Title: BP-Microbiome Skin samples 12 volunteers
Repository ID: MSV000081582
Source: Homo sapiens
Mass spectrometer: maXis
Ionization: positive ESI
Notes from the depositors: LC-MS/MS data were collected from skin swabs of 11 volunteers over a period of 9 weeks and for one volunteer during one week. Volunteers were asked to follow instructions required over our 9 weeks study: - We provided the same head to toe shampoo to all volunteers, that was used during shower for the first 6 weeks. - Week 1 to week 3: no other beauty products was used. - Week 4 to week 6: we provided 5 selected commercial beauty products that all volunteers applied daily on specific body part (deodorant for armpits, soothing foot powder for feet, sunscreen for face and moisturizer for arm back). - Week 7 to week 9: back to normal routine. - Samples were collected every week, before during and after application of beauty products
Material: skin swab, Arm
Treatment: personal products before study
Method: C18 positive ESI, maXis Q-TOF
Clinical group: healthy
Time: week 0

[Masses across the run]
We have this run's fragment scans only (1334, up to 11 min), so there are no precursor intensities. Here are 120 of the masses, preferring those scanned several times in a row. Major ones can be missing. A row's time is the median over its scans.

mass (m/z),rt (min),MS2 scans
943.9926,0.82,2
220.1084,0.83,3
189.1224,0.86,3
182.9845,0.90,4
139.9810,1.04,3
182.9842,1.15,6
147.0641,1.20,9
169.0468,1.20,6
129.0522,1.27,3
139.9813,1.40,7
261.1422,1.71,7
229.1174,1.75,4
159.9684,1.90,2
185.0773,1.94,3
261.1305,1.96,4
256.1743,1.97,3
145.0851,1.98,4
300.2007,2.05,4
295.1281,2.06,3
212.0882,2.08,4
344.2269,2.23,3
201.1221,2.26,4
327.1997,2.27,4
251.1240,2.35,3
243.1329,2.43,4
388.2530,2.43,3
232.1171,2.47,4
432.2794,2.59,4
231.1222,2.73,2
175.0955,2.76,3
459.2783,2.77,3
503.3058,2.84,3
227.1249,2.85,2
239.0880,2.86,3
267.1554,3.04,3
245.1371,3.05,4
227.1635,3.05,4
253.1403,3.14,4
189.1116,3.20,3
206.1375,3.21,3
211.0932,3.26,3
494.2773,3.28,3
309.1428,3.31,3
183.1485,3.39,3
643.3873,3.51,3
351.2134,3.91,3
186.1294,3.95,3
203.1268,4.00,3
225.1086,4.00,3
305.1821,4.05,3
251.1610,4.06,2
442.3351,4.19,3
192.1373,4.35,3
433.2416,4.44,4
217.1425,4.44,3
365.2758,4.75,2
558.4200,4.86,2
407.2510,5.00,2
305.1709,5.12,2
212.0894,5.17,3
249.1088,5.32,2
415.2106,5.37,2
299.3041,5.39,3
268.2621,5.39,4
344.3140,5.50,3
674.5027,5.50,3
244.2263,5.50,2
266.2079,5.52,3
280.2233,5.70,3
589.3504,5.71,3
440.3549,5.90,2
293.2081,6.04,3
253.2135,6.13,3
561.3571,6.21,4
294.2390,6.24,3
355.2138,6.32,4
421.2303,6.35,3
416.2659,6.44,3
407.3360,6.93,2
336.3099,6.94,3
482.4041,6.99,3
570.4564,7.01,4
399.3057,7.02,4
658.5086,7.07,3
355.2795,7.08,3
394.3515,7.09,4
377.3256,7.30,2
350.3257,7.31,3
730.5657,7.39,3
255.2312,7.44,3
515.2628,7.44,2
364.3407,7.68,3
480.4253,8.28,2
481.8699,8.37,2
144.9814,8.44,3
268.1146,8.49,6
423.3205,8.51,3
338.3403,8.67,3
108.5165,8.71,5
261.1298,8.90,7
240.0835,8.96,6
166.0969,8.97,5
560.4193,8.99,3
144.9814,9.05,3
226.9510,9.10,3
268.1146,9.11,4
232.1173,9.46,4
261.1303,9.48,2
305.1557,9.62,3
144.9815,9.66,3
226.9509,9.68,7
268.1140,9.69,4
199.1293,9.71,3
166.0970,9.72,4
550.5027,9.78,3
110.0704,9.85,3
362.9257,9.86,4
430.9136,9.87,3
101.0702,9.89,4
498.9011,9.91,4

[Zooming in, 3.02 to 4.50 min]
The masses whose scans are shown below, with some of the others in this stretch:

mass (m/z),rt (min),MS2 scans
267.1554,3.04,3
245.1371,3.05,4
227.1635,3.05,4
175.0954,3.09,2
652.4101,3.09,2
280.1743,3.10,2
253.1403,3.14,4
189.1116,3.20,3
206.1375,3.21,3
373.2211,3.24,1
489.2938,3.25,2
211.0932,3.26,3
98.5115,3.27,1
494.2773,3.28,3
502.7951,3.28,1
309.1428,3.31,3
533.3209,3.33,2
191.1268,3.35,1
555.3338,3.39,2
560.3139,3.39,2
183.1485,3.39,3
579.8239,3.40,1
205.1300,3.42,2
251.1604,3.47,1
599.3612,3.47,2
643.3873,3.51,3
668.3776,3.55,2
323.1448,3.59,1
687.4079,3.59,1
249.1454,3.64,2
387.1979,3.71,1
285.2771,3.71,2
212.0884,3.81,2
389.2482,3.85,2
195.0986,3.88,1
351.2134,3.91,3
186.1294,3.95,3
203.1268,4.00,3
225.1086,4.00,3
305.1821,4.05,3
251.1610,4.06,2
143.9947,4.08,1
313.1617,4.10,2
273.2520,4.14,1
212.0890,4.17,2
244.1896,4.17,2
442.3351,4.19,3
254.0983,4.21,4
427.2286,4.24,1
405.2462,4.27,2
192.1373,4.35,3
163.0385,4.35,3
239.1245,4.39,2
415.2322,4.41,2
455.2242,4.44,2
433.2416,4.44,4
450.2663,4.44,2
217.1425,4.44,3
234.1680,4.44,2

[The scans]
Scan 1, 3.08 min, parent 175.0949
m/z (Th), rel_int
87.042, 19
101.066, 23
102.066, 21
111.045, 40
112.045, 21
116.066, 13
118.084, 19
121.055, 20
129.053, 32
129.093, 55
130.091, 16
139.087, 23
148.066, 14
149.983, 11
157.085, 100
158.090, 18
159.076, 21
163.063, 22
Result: Tentative composition C8H15O4+. A better scan would help confirm this. Some main peaks are unassigned, so the spectrum may be mixed.

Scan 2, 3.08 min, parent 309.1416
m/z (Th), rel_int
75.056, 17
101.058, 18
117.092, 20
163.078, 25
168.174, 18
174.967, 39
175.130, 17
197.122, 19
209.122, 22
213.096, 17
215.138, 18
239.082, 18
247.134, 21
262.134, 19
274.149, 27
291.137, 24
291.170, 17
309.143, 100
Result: Tentative composition C15H21N2O5+. A better scan would help confirm this. Some main peaks are unassigned, so the spectrum may be mixed.

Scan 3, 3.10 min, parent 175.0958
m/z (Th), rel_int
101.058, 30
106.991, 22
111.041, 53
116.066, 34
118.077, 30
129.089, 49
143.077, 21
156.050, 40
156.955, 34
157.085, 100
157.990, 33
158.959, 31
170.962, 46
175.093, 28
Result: Tentative composition C8H15O4+. A better scan would help confirm this. Some main peaks are unassigned, so the spectrum may be mixed.

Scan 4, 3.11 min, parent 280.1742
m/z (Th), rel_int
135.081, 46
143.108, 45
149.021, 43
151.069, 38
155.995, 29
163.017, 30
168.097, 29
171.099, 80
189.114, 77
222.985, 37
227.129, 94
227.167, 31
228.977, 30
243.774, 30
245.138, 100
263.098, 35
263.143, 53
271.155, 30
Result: Tentative composition C12H26NO6+. Some main peaks are unassigned, so the spectrum may be mixed.

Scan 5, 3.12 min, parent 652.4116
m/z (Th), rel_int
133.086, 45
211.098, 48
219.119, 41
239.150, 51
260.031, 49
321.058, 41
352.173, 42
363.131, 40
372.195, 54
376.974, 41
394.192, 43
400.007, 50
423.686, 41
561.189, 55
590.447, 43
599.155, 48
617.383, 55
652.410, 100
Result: Composition C28H62NO15+; not identified further. A better scan would help confirm this.

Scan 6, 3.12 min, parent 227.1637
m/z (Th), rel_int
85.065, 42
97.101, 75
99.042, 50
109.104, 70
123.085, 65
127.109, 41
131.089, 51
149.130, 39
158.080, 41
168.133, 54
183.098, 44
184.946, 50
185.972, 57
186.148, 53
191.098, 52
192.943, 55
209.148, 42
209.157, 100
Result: Composition C13H23O3+; not identified further. A better scan would help confirm this. Some main peaks are unassigned, so the spectrum may be mixed.

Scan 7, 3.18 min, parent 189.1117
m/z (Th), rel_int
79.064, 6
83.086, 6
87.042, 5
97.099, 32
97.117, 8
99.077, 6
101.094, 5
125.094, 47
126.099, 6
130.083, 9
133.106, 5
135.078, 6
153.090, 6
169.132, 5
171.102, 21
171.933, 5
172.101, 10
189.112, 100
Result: Composition C9H17O4+; not identified further.

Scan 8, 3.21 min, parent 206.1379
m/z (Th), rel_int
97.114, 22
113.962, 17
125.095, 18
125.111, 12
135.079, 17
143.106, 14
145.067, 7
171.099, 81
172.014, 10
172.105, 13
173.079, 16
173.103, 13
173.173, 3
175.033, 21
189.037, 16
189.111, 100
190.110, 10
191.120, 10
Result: Tentative composition C9H20NO4+.

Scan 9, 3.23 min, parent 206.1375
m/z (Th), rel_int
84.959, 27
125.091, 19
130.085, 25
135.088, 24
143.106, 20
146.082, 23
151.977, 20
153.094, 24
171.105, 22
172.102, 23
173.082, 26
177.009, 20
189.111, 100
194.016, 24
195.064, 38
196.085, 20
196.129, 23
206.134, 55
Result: Mass differences fit NH3 to 189.111.

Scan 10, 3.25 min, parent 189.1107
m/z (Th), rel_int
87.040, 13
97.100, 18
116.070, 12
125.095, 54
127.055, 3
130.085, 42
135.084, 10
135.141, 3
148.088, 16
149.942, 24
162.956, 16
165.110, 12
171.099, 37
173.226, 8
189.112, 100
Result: Composition C9H17O4+; not identified further. A better scan would help confirm this.

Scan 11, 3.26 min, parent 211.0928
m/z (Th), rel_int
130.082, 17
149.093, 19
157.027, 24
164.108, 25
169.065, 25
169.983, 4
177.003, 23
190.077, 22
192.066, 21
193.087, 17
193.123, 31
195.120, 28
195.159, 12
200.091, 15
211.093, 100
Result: Tentative composition C9H16NaO4+. Another ion of the same compound would help confirm this. Some main peaks are unassigned, so the spectrum may be mixed.

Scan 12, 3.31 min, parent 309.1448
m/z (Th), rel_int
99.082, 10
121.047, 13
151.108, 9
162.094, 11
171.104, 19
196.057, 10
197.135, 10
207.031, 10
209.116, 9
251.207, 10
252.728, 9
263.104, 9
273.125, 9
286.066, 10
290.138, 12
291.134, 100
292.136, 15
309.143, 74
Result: C15H21N2O5+; most likely C15H20N2O5 as [M+H]+. No structure assigned. A better scan would help confirm this.
Peak assignments:
m/z 99.082 C6H11O+
m/z 151.108 C5H15N2O3+
m/z 209.116 C12H17O3+
m/z 263.104 C13H15N2O4+
m/z 273.125 C15H17N2O3+
m/z 291.134 C15H19N2O4+
m/z 309.143 C15H21N2O5+ precursor

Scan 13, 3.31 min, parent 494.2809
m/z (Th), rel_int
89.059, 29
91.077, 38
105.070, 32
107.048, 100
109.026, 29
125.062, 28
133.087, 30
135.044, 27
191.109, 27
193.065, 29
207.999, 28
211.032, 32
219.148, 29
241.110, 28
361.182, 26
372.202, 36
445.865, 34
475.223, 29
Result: Low-mass fragments fit 105.070 C8H9+, 89.059 C4H9O2+.

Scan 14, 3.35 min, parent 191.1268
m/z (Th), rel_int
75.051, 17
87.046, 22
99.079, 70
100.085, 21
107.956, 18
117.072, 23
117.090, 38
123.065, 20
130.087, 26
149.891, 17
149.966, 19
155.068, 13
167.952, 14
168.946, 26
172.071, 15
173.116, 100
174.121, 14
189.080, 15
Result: Composition C9H19O4+; not identified further. A better scan would help confirm this.

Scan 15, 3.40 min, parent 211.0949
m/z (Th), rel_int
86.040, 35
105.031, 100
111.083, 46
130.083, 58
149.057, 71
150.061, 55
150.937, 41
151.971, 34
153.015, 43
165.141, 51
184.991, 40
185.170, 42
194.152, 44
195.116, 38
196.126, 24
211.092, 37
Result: Composition C11H15O4+; not identified further. A better scan would help confirm this. Some main peaks are unassigned, so the spectrum may be mixed.

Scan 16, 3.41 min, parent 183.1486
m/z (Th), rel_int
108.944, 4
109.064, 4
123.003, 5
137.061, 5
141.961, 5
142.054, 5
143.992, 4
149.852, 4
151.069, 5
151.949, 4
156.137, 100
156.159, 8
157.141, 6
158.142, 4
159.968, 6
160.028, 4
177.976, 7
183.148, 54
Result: C10H19N2O+; most likely C10H18N2O as [M+H]+. No structure assigned. A better scan would help confirm this.
Peak assignments:
m/z 156.137 C9H18NO+
m/z 183.148 C10H19N2O+ precursor

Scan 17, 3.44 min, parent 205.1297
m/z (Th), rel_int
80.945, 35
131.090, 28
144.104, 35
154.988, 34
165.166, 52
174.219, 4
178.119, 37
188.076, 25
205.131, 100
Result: Appears at about the same time as scan 16, and together they fit one molecule, C10H18N2O, as [M+H]+ there and [M+Na]+ here. The ion is then C10H18N2NaO+.

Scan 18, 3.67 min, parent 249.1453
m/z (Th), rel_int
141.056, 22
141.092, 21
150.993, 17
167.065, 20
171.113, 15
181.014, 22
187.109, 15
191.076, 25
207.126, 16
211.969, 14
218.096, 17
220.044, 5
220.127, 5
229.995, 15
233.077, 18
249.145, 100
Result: Tentative composition C13H22NaO3+. Another ion of the same compound would help confirm this. Some main peaks are unassigned, so the spectrum may be mixed.

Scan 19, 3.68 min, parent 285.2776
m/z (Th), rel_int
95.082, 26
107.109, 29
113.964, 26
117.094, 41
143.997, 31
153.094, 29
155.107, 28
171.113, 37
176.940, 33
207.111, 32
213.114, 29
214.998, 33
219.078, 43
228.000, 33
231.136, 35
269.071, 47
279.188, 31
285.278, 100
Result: Tentative composition C18H37O2+. A better scan would help confirm this. Some main peaks are unassigned, so the spectrum may be mixed.

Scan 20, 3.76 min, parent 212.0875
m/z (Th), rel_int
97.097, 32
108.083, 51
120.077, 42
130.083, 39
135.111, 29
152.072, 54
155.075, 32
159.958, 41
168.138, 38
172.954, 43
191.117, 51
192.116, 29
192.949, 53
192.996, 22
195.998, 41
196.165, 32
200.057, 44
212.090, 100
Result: Tentative composition C8H15NNaO4+. Another ion of the same compound would help confirm this. Some main peaks are unassigned, so the spectrum may be mixed.

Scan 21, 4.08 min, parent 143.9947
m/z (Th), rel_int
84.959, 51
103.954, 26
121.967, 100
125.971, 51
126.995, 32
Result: Likely inorganic or metal-containing ion.

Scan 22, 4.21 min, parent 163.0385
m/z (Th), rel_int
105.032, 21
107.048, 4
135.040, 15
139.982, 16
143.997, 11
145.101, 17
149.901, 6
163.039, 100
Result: Tentative composition C9H7O3+.

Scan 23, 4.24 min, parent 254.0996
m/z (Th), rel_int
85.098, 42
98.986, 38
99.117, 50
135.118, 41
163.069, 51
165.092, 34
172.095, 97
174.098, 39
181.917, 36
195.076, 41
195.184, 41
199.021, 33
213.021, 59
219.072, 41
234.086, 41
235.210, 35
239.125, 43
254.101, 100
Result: Low-mass fragments fit 99.117 C7H15+.

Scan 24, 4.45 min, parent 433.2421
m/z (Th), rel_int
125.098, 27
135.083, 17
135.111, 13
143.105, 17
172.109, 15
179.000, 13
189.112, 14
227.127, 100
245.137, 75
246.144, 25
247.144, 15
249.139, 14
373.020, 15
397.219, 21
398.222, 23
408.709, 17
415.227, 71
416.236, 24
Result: Composition C21H37O9+; not identified further. A better scan would help confirm this.

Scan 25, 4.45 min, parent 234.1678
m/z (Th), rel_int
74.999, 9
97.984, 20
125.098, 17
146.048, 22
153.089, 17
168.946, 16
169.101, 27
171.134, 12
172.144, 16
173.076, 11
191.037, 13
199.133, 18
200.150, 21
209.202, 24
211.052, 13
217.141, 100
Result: Composition C11H24NO4+; not identified further. A better scan would help confirm this. Some main peaks are unassigned, so the spectrum may be mixed.

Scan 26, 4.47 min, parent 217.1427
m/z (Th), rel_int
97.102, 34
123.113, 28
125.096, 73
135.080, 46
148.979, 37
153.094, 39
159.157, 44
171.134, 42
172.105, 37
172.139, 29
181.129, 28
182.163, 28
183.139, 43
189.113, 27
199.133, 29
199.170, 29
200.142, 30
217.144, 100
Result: C11H21O4+; most likely C11H20O4 as [M+H]+. No structure assigned.

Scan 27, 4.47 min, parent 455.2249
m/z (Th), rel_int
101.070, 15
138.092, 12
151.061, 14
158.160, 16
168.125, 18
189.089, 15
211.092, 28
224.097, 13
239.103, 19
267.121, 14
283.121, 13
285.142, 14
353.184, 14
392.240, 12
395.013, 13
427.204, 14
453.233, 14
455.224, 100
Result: Tentative composition C21H36NaO9+. Another ion of the same compound would help confirm this.

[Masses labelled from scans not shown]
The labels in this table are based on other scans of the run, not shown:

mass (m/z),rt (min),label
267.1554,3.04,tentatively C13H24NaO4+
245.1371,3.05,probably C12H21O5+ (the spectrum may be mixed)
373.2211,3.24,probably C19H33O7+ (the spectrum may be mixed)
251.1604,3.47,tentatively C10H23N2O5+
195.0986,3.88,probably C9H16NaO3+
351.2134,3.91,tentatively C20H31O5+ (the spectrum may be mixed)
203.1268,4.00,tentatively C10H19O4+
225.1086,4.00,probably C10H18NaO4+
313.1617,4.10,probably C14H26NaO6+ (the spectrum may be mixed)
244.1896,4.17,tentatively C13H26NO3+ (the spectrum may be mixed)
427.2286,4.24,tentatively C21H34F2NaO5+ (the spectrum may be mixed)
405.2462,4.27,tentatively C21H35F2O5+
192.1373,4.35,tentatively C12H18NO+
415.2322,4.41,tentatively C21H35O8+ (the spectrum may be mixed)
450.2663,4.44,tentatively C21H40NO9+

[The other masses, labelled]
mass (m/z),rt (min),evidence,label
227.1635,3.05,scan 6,probably C13H23O3+ (the spectrum may be mixed)
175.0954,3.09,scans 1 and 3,tentatively C8H15O4+ (the spectrum may be mixed)
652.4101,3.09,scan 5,probably C28H62NO15+
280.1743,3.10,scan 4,tentatively C12H26NO6+ (the spectrum may be mixed)
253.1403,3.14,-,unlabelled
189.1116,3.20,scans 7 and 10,probably C9H17O4+
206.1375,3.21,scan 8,tentatively C9H20NO4+
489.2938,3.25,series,"probably a PEG-type polymer or detergent, one of a series with steps of C2H4O"
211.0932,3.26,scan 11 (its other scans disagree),tentatively C9H16NaO4+ (the spectrum may be mixed)
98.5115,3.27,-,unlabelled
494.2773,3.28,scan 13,unlabelled
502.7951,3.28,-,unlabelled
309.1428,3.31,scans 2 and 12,probably C15H20N2O5 [M+H]+
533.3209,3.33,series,"probably a PEG-type polymer or detergent, one of a series with steps of C2H4O"
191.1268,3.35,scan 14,probably C9H19O4+
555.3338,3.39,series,"probably a PEG-type polymer or detergent, one of a series with steps of C2H4O"
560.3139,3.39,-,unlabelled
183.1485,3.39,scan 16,probably C10H18N2O [M+H]+
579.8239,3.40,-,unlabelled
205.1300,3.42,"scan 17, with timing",probably [M+Na]+ of the molecule that gives 183.1485 (C10H18N2O)
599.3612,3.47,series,"probably a PEG-type polymer or detergent, one of a series with steps of C2H4O"
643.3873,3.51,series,"probably a PEG-type polymer or detergent, one of a series with steps of C2H4O"
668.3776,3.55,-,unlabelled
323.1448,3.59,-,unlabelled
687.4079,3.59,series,"probably a PEG-type polymer or detergent, one of a series with steps of C2H4O"
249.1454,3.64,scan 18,tentatively C13H22NaO3+ (the spectrum may be mixed)
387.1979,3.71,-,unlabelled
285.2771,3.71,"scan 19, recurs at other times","tentatively C18H37O2+ (the spectrum may be mixed) (perhaps background, or a peak's tail)"
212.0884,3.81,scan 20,tentatively C8H15NNaO4+ (the spectrum may be mixed)
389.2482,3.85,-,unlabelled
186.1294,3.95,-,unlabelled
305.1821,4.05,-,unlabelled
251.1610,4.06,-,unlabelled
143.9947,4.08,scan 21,probably an inorganic or metal-containing ion
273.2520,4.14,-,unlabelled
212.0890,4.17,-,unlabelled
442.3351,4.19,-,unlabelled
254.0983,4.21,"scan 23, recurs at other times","unlabelled (perhaps background, or a peak's tail)"
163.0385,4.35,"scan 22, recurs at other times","tentatively C9H7O3+ (perhaps background, or a peak's tail)"
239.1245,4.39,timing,probably [M+Na]+ of the molecule that gives 217.1425 (C11H20O4)
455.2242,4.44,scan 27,tentatively C21H36NaO9+
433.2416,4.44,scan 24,probably C21H37O9+
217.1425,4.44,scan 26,probably C11H20O4 [M+H]+
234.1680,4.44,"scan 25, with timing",probably [M+NH4]+ of the molecule that gives 217.1425 (C11H20O4)

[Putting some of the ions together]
- At 3.39 min, 2 masses probably come from one molecule, C10H18N2O: 183.1485 [M+H]+ and 205.1300 [M+Na]+.
- At 4.44 min, 3 masses probably come from one molecule, C11H20O4: 217.1425 [M+H]+, 239.1245 [M+Na]+ and 234.1680 [M+NH4]+.